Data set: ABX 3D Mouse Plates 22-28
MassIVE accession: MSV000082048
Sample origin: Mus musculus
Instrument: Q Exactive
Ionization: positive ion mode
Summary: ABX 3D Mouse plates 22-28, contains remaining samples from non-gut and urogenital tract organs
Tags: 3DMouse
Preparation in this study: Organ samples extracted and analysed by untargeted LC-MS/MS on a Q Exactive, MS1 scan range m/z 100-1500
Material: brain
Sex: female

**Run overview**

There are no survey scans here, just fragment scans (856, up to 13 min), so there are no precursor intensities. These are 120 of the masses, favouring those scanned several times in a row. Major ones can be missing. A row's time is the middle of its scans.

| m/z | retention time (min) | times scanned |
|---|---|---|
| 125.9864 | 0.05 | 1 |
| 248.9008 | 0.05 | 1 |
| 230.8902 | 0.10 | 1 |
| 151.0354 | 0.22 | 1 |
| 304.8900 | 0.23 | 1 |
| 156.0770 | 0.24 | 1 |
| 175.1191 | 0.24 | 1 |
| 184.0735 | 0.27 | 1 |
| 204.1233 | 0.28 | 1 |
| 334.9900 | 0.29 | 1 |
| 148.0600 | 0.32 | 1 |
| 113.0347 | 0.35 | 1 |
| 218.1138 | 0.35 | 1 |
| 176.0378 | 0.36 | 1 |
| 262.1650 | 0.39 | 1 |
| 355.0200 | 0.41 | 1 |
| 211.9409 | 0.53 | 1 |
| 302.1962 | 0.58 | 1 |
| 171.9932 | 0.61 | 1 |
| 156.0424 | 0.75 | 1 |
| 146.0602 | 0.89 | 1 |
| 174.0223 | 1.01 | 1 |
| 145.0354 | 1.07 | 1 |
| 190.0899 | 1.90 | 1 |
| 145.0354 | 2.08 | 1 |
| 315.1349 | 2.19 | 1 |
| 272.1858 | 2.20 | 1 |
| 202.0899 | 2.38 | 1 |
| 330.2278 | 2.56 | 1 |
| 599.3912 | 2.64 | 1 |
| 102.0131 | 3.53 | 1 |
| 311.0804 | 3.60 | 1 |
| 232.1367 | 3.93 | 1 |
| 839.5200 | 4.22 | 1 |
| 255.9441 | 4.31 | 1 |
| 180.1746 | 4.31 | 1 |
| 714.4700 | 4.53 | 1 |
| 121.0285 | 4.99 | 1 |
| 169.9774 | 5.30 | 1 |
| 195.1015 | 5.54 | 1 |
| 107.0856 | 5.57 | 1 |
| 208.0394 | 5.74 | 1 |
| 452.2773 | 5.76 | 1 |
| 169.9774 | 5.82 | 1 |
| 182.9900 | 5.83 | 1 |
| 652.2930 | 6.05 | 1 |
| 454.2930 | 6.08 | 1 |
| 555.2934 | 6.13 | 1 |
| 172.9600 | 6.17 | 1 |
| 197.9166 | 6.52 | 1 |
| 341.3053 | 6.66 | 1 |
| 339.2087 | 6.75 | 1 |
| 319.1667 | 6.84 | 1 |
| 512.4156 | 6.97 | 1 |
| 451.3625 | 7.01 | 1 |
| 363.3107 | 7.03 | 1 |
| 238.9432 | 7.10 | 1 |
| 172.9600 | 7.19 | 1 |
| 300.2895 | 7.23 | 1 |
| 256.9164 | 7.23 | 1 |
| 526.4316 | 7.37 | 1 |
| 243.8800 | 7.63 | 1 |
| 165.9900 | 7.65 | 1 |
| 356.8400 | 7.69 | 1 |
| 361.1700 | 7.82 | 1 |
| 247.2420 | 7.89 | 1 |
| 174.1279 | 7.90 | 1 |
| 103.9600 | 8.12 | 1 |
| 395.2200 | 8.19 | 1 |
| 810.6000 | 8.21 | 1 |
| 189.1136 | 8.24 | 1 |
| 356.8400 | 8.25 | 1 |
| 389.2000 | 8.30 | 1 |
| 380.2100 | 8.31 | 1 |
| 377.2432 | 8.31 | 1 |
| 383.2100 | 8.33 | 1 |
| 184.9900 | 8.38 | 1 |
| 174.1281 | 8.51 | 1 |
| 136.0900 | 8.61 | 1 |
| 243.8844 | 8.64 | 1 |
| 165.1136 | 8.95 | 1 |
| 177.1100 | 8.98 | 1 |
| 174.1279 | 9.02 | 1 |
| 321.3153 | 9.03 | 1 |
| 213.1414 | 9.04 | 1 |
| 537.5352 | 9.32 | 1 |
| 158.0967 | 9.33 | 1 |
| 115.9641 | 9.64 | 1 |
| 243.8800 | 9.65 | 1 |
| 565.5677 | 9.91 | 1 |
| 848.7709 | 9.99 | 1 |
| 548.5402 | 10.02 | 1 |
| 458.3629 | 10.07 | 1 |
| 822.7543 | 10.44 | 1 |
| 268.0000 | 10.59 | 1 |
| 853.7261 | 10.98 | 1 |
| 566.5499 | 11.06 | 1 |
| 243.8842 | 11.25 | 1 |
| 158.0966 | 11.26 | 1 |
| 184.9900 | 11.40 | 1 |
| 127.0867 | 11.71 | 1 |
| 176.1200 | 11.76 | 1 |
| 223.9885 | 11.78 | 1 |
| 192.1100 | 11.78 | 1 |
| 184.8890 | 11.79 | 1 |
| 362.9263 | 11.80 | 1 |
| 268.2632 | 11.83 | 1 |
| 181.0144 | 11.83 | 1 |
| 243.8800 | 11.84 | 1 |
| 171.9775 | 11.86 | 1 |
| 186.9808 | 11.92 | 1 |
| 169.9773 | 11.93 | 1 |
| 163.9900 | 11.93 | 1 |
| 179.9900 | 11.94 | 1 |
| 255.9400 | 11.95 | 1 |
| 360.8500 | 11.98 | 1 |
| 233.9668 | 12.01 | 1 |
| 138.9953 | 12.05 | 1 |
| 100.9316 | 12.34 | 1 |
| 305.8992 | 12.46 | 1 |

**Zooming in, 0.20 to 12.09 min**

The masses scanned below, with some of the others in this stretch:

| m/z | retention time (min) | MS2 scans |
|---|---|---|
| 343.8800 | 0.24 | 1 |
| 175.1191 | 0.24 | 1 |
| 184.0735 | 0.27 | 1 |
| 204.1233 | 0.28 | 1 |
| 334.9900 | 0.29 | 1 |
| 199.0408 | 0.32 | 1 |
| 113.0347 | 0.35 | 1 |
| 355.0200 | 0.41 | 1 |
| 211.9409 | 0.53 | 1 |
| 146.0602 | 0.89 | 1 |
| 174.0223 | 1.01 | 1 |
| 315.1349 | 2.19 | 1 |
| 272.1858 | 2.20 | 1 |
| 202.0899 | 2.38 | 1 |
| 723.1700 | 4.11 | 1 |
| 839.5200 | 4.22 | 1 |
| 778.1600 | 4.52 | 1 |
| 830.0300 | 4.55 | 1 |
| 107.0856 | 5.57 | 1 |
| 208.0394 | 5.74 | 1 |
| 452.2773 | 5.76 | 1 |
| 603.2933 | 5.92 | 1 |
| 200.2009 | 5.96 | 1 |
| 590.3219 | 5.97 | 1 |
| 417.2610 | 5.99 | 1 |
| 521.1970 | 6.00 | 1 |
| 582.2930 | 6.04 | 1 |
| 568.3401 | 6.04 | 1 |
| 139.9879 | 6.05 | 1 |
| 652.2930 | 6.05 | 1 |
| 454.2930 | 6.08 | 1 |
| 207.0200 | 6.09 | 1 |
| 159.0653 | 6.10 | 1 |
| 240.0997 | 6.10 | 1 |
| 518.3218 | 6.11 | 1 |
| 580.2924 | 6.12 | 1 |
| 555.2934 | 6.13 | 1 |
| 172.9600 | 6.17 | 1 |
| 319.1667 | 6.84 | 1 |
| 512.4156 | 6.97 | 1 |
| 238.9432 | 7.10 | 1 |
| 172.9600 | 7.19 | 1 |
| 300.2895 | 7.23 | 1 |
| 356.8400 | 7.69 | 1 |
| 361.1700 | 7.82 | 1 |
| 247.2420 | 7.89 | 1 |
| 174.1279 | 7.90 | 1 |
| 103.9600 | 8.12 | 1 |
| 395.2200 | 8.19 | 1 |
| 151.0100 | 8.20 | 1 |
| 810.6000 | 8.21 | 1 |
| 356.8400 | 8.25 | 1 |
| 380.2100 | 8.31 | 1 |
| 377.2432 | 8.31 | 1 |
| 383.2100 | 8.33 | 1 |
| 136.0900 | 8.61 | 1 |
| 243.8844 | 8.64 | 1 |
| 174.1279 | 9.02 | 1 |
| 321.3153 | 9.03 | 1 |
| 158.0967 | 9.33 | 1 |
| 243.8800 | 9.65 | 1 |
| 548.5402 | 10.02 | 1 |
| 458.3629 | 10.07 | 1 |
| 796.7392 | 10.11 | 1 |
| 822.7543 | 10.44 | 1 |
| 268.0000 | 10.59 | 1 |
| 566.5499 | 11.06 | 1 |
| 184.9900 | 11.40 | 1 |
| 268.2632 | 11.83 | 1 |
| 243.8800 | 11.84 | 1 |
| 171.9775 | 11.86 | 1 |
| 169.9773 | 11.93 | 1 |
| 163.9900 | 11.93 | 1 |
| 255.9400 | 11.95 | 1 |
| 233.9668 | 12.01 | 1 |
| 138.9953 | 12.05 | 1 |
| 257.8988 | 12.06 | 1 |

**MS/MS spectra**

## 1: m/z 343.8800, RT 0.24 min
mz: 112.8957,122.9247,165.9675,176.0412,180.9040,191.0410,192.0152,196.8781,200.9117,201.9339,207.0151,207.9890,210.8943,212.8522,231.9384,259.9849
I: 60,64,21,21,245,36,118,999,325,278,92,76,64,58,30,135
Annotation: Likely inorganic or metal-containing ion. (p = 0.80)

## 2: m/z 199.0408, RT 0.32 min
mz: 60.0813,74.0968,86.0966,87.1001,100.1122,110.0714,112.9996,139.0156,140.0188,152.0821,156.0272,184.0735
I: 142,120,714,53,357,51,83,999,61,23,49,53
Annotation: By mass alone: 60.0813 C3H10N+.

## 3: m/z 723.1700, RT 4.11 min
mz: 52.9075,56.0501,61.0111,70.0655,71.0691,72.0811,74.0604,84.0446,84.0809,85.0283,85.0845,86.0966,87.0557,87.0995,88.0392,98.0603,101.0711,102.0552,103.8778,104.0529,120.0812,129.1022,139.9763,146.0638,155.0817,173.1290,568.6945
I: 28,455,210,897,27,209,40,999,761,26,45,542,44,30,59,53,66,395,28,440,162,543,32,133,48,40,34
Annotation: By mass alone: 129.1022 C6H13N2O+, 120.0812 C8H10N+, 102.0552 C4H8NO2+, 101.0711 C4H9N2O+, 98.0603 C5H8NO+, 88.0392 C3H6NO2+, 86.0966 C5H12N+, 84.0809 C5H10N+, 84.0446 C4H6NO+, 72.0811 C4H10N+, 70.0655 C4H8N+, 56.0501 C3H6N+.

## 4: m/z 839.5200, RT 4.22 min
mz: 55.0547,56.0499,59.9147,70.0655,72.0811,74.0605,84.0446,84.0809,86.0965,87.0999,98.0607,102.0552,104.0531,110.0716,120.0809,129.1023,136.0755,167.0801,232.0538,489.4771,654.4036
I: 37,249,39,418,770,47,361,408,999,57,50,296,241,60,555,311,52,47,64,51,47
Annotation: By mass alone: 129.1023 C6H13N2O+, 120.0809 C8H10N+, 110.0716 C5H8N3+, 102.0552 C4H8NO2+, 98.0607 C5H8NO+, 86.0965 C5H12N+, 84.0809 C5H10N+, 84.0446 C4H6NO+, 72.0811 C4H10N+, 70.0655 C4H8N+, 56.0499 C3H6N+.

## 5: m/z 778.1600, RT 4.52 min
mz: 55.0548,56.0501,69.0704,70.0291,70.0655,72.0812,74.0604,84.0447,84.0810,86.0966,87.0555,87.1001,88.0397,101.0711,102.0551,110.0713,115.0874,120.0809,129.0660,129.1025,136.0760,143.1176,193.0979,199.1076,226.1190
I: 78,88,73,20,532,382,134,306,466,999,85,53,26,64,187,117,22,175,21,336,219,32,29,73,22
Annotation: By mass alone: 136.0760 C8H10NO+, 129.1025 C6H13N2O+, 120.0809 C8H10N+, 110.0713 C5H8N3+, 102.0551 C4H8NO2+, 101.0711 C4H9N2O+, 87.0555 C3H7N2O+, 86.0966 C5H12N+, 84.0810 C5H10N+, 84.0447 C4H6NO+, 74.0604 C3H8NO+, 72.0812 C4H10N+, 70.0655 C4H8N+, 69.0704 C5H9+, 56.0501 C3H6N+, 55.0548 C4H7+.

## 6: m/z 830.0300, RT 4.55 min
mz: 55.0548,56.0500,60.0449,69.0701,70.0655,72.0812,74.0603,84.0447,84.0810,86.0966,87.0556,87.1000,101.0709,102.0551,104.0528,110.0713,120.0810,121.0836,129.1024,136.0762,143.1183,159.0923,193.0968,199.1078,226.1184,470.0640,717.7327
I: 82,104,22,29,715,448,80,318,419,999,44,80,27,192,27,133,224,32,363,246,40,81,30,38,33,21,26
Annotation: By mass alone: 159.0923 C10H11N2+, 136.0762 C8H10NO+, 129.1024 C6H13N2O+, 120.0810 C8H10N+, 110.0713 C5H8N3+, 102.0551 C4H8NO2+, 86.0966 C5H12N+, 84.0810 C5H10N+, 84.0447 C4H6NO+, 74.0603 C3H8NO+, 72.0812 C4H10N+, 70.0655 C4H8N+, 56.0500 C3H6N+, 55.0548 C4H7+.

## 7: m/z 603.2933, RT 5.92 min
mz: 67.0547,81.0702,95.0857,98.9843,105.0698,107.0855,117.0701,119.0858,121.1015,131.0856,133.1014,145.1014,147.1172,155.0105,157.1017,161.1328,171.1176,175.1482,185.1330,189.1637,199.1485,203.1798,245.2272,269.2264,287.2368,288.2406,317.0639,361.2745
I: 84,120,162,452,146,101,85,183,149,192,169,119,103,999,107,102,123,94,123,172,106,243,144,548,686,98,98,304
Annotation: Best ion formula, uncertain: C29H48O11P+. (p = 0.69).
Peaks:
- 67.0547: C5H7+
- 81.0702: C6H9+
- 95.0857: C7H11+
- 98.9843: H4O4P+
- 105.0698: C8H9+
- 107.0855: C8H11+
- 117.0701: C9H9+
- 119.0858: C9H11+
- 121.1015: C9H13+
- 131.0856: C10H11+
- 133.1014: C10H13+
- 145.1014: C11H13+
- 147.1172: C11H15+
- 155.0105: C3H8O5P+
- 157.1017: C12H13+
- 161.1328: C12H17+
- 171.1176: C13H15+
- 175.1482: C13H19+
- 185.1330: C14H17+
- 189.1637: C14H21+
- 199.1485: C15H19+
- 203.1798: C15H23+
- 245.2272: C18H29+
- 269.2264: C20H29+
- 287.2368: C20H31O+
- 317.0639: C9H18O10P+
- 361.2745: C23H37O3+

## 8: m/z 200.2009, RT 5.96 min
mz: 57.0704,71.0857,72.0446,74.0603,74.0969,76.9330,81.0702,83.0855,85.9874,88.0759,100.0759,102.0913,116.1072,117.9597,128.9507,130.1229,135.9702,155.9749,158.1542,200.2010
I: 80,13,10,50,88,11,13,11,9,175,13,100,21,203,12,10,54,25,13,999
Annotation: Likely formula C12H25NO ([M+H]+, ion C12H26NO+). (p = 0.99). Likely class: Fatty Acyls.
Peaks:
- 57.0704: C4H9+
- 71.0857: C5H11+
- 72.0446: C3H6NO+
- 74.0603: C3H8NO+
- 74.0969: C4H12N+
- 81.0702: C6H9+
- 83.0855: C6H11+
- 88.0759: C4H10NO+
- 100.0759: C5H10NO+
- 102.0913: C5H12NO+
- 116.1072: C6H14NO+
- 130.1229: C7H16NO+
- 158.1542: C9H20NO+
- 200.2010: C12H26NO+ precursor
Possible structures for C12H25NO [M+H]+ (probability):
- 0.09 N,N-diethyloctanamide, CCCCCCCC(=O)N(CC)CC
- 0.07 Dodecanamide, CCCCCCCCCCCC(N)=O
- 0.84 not listed

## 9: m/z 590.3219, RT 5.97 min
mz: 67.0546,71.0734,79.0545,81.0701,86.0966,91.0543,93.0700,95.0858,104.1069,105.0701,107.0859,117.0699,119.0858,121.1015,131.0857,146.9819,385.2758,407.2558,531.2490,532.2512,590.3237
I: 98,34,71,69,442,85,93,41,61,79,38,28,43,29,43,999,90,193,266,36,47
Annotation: Tentatively the lipid LPC 22:6 (C30H50NO7P, [M+Na]+). (p = 0.60).
Peaks:
- 67.0546: C5H7+
- 79.0545: C6H7+
- 81.0701: C6H9+
- 86.0966: C5H12N+
- 91.0543: C7H7+
- 93.0700: C7H9+
- 95.0858: C7H11+
- 104.1069: C5H14NO+
- 105.0701: C8H9+
- 119.0858: C9H11+
- 131.0857: C10H11+
- 146.9819: C2H5NaO4P+
- 385.2758: C25H37O3+
- 531.2490: C27H41NaO7P+
- 590.3237: C30H50NNaO7P+ precursor

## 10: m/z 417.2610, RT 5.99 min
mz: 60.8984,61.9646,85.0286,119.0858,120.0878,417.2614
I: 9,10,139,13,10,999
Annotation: Likely formula C23H38O5 ([M+Na]+, ion C23H38NaO5+). This scan alone may not settle the call. (p = 0.75).
Peaks:
- 85.0286: C4H5O2+
- 119.0858: C9H11+
- 417.2614: C23H38NaO5+ precursor
Possible structures for C23H38O5 [M+Na]+ (probability):
- 0.17 Gemeprost, CCCCC(C)(C)C(O)C=CC1C(O)CC(=O)C1CCCCC=CC(=O)OC
- 0.83 not listed

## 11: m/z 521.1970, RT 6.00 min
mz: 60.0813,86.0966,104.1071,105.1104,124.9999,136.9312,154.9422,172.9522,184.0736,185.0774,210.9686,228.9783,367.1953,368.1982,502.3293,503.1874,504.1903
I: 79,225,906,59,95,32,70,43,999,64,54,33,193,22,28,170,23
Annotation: Precursor loses H2O to 503.1874. By mass alone: 104.1071 C5H14NO+, 86.0966 C5H12N+, 60.0813 C3H10N+.

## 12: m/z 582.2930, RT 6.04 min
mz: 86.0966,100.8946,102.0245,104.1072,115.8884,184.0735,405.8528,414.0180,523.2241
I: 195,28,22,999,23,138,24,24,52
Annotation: Tentatively the lipid LPC 20:4 (C28H50NO7P, [M+K]+). This scan alone may not settle the call. (p = 0.64).
Peaks:
- 86.0966: C5H12N+
- 104.1072: C5H14NO+
- 523.2241: C25H41KO7P+

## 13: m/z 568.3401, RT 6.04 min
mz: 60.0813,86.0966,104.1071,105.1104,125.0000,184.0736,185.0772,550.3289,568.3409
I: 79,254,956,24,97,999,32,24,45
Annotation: Appears at about the same time as scan 9, and together they fit one molecule, C30H50NO7P, as [M+Na]+ there and [M+H]+ here. Fragments are those of a lysophosphatidylcholine. Mass fits LPC 22:6, C30H50NO7P, as [M+H]+. The chain is known only by its carbons and double bonds.
Peaks:
- 60.0813: C3H10N+
- 86.0966: C5H12N+
- 104.1071: C5H14NO+
- 125.0000: C2H6O4P+
- 184.0736: C5H15NO4P+
- 568.3409: C30H51NO7P+ precursor

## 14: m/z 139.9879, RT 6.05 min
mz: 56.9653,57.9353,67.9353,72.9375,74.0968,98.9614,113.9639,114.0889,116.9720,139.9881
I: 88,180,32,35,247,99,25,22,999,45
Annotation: Likely inorganic or metal-containing ion. This scan alone may not settle the call. (p = 0.78)

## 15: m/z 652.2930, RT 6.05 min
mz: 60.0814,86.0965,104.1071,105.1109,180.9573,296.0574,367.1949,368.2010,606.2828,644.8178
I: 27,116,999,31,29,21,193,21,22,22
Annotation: By mass alone: 104.1071 C5H14NO+, 86.0965 C5H12N+.

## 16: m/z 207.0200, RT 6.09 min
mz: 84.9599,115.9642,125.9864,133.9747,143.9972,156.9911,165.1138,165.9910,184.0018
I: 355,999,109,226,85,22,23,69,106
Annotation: Likely inorganic or metal-containing ion. (p = 0.80)

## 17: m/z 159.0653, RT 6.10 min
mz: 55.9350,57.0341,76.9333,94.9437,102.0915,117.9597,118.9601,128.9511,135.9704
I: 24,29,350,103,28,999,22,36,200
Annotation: Likely inorganic or metal-containing ion. (p = 0.80)

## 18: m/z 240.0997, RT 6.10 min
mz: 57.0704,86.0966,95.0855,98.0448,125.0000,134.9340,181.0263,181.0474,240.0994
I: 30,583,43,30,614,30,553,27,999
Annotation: [M]+ of C8H19NO5P; a weak lead is C[N+](C)(C)CCOP(=O)(O)OCCC=O or something close to it. (p = 0.50). Likely class: Organic phosphoric acids and derivatives.
Peaks:
- 57.0704: C4H9+
- 86.0966: C5H12N+
- 95.0855: C7H11+
- 125.0000: C2H6O4P+
- 181.0263: C5H10O5P+
- 240.0994: C8H19NO5P+ precursor

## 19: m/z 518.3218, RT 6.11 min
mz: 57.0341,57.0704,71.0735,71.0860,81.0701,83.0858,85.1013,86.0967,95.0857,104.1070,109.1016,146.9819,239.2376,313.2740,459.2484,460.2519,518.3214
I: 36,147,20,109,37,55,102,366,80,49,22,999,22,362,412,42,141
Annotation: Likely the lipid LPC 16:0 (C24H50NO7P, [M+Na]+). (p = 0.73).
Peaks:
- 57.0704: C4H9+
- 71.0860: C5H11+
- 83.0858: C6H11+
- 85.1013: C6H13+
- 86.0967: C5H12N+
- 95.0857: C7H11+
- 104.1070: C5H14NO+
- 146.9819: C2H5NaO4P+
- 313.2740: C19H37O3+
- 459.2484: C21H41NaO7P+
- 518.3214: C24H50NNaO7P+ precursor

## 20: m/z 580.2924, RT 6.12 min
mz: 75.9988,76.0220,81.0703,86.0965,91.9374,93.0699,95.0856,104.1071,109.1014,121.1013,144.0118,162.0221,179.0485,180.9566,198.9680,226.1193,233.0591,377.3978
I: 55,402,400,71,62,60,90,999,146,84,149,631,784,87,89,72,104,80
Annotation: By mass alone: 121.1013 C9H13+, 109.1014 C8H13+, 104.1071 C5H14NO+, 95.0856 C7H11+, 93.0699 C7H9+, 86.0965 C5H12N+, 81.0703 C6H9+.

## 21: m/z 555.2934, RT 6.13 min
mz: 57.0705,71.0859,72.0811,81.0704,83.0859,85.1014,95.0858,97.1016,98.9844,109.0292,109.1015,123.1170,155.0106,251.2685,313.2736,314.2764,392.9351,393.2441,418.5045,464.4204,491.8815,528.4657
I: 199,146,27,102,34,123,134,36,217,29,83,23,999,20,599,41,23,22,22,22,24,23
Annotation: Likely the lipid LPI 16:0 (C25H49O12P, [M+H-H2O]+). (p = 0.82).
Peaks:
- 57.0705: C4H9+
- 71.0859: C5H11+
- 81.0704: C6H9+
- 85.1014: C6H13+
- 95.0858: C7H11+
- 98.9844: H4O4P+
- 109.1015: C8H13+
- 155.0106: C3H8O5P+
- 313.2736: C19H37O3+

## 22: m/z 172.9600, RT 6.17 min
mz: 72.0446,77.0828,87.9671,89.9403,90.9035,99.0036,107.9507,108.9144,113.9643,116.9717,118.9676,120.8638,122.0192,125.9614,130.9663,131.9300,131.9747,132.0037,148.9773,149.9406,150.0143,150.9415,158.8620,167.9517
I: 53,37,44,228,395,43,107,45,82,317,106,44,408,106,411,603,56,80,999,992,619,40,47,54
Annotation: Likely inorganic or metal-containing ion. (p = 0.80)

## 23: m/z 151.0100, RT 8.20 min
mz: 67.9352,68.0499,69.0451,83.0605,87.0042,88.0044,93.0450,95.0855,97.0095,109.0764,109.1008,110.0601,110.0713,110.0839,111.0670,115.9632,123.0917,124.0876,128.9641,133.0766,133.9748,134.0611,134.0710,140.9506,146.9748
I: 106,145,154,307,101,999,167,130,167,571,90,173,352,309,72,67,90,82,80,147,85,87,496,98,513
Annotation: No annotation.

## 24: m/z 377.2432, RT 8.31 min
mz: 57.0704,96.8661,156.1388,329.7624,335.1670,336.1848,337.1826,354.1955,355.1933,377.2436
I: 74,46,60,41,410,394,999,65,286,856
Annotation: Best ion formula, uncertain: C21H33N2O4+. This scan alone may not settle the call. Much of the strong signal is not assigned to this ion.

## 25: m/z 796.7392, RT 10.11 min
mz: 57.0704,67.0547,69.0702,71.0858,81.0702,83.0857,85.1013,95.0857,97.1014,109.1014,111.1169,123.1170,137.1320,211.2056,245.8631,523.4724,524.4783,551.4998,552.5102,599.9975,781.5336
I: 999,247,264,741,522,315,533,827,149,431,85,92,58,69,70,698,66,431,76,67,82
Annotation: Best ion formula, uncertain: C49H98NO6+.
Peaks:
- 57.0704: C4H9+
- 67.0547: C5H7+
- 69.0702: C5H9+
- 71.0858: C5H11+
- 81.0702: C6H9+
- 83.0857: C6H11+
- 85.1013: C6H13+
- 95.0857: C7H11+
- 97.1014: C7H13+
- 109.1014: C8H13+
- 111.1169: C8H15+
- 123.1170: C9H15+
- 137.1320: C10H17+
- 211.2056: C14H27O+
- 523.4724: C33H63O4+

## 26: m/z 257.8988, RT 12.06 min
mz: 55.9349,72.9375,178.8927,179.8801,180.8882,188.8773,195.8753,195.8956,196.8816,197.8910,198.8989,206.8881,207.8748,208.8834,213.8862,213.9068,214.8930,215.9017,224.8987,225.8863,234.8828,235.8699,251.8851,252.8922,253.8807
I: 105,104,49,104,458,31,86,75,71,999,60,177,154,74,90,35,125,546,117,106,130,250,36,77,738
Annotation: Likely inorganic or metal-containing ion. (p = 0.80)

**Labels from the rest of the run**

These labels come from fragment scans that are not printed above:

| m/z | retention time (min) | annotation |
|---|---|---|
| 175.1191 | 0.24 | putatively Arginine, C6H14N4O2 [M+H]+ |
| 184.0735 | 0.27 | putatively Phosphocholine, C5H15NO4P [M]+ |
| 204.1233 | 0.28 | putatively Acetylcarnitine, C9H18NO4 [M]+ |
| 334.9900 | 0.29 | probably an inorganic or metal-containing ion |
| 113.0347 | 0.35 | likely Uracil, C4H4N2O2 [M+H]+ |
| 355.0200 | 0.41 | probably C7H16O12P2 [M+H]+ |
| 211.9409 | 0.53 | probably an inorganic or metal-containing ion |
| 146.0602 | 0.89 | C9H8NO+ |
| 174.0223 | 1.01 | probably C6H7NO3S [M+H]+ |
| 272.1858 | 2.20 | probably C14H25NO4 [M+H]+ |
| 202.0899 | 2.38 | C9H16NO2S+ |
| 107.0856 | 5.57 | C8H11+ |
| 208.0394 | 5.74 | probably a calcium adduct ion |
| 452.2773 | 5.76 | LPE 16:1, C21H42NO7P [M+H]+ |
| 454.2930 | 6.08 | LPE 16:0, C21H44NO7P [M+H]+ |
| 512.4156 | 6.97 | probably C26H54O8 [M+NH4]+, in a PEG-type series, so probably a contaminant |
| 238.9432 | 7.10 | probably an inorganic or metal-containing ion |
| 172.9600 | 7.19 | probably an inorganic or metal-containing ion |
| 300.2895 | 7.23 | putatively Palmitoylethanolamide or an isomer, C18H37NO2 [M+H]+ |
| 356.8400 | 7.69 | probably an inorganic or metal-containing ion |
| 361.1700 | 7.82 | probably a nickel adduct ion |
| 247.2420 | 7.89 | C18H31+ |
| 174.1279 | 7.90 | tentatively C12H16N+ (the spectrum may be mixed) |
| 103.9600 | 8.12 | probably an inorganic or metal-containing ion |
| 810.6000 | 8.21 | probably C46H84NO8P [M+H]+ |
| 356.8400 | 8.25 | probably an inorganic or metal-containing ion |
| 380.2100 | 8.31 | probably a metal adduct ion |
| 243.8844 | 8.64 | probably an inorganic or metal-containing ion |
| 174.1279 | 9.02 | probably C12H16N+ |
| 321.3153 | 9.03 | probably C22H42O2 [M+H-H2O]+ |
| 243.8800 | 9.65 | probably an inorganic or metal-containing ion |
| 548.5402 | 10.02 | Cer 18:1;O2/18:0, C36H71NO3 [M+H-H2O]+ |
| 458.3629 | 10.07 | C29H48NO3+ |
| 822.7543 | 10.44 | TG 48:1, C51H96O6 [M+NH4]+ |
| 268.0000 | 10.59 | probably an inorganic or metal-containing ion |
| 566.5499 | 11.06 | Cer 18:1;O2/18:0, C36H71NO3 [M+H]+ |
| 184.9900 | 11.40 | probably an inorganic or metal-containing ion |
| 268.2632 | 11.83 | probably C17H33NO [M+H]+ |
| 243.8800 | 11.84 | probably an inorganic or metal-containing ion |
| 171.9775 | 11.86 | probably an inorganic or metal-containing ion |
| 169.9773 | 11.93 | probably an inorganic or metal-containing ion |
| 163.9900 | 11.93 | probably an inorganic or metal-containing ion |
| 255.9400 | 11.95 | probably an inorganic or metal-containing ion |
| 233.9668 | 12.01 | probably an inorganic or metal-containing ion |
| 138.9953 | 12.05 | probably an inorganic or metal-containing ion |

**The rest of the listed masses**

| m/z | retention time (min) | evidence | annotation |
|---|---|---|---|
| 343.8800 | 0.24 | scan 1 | probably an inorganic or metal-containing ion |
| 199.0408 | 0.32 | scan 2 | unknown |
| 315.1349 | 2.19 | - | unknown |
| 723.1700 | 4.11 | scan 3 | unknown |
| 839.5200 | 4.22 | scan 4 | unknown |
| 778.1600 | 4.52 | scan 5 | unknown |
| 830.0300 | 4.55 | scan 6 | unknown |
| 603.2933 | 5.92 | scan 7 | tentatively C29H48O11P+ |
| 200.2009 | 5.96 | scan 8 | probably C12H25NO [M+H]+ |
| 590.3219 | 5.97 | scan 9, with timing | probably [M+Na]+ of the molecule that gives 568.3401 (LPC 22:6) |
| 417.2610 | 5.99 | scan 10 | probably C23H38O5 [M+Na]+ |
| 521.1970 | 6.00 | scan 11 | unknown |
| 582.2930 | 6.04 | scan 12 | tentatively LPC 20:4, C28H50NO7P [M+K]+ |
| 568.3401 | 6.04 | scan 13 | LPC 22:6, C30H50NO7P [M+H]+ |
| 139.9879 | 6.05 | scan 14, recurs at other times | probably an inorganic or metal-containing ion (perhaps background, or a peak's tail) |
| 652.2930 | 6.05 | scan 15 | unknown |
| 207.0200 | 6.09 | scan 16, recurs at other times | probably an inorganic or metal-containing ion (perhaps background, or a peak's tail) |
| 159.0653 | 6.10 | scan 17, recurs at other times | probably an inorganic or metal-containing ion (perhaps background, or a peak's tail) |
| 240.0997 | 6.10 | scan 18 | tentatively C[N+](C)(C)CCOP(=O)(O)OCCC=O or an isomer, C8H19NO5P [M]+ |
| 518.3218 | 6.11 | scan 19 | likely LPC 16:0, C24H50NO7P [M+Na]+ |
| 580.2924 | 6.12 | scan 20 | unknown |
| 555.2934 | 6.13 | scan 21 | likely LPI 16:0, C25H49O12P [M+H-H2O]+ |
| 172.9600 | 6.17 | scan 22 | probably an inorganic or metal-containing ion |
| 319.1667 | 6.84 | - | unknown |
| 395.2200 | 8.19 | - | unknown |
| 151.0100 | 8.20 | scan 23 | unknown |
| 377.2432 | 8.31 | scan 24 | tentatively C21H33N2O4+ (the spectrum may be mixed) |
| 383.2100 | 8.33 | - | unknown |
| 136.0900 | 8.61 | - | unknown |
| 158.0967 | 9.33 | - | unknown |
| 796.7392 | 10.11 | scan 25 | tentatively C49H98NO6+ |
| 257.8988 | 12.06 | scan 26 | probably an inorganic or metal-containing ion |

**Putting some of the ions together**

- At 6.04 min, 2 masses probably come from one molecule, LPC 22:6 (C30H50NO7P): 568.3401 [M+H]+ and 590.3219 [M+Na]+.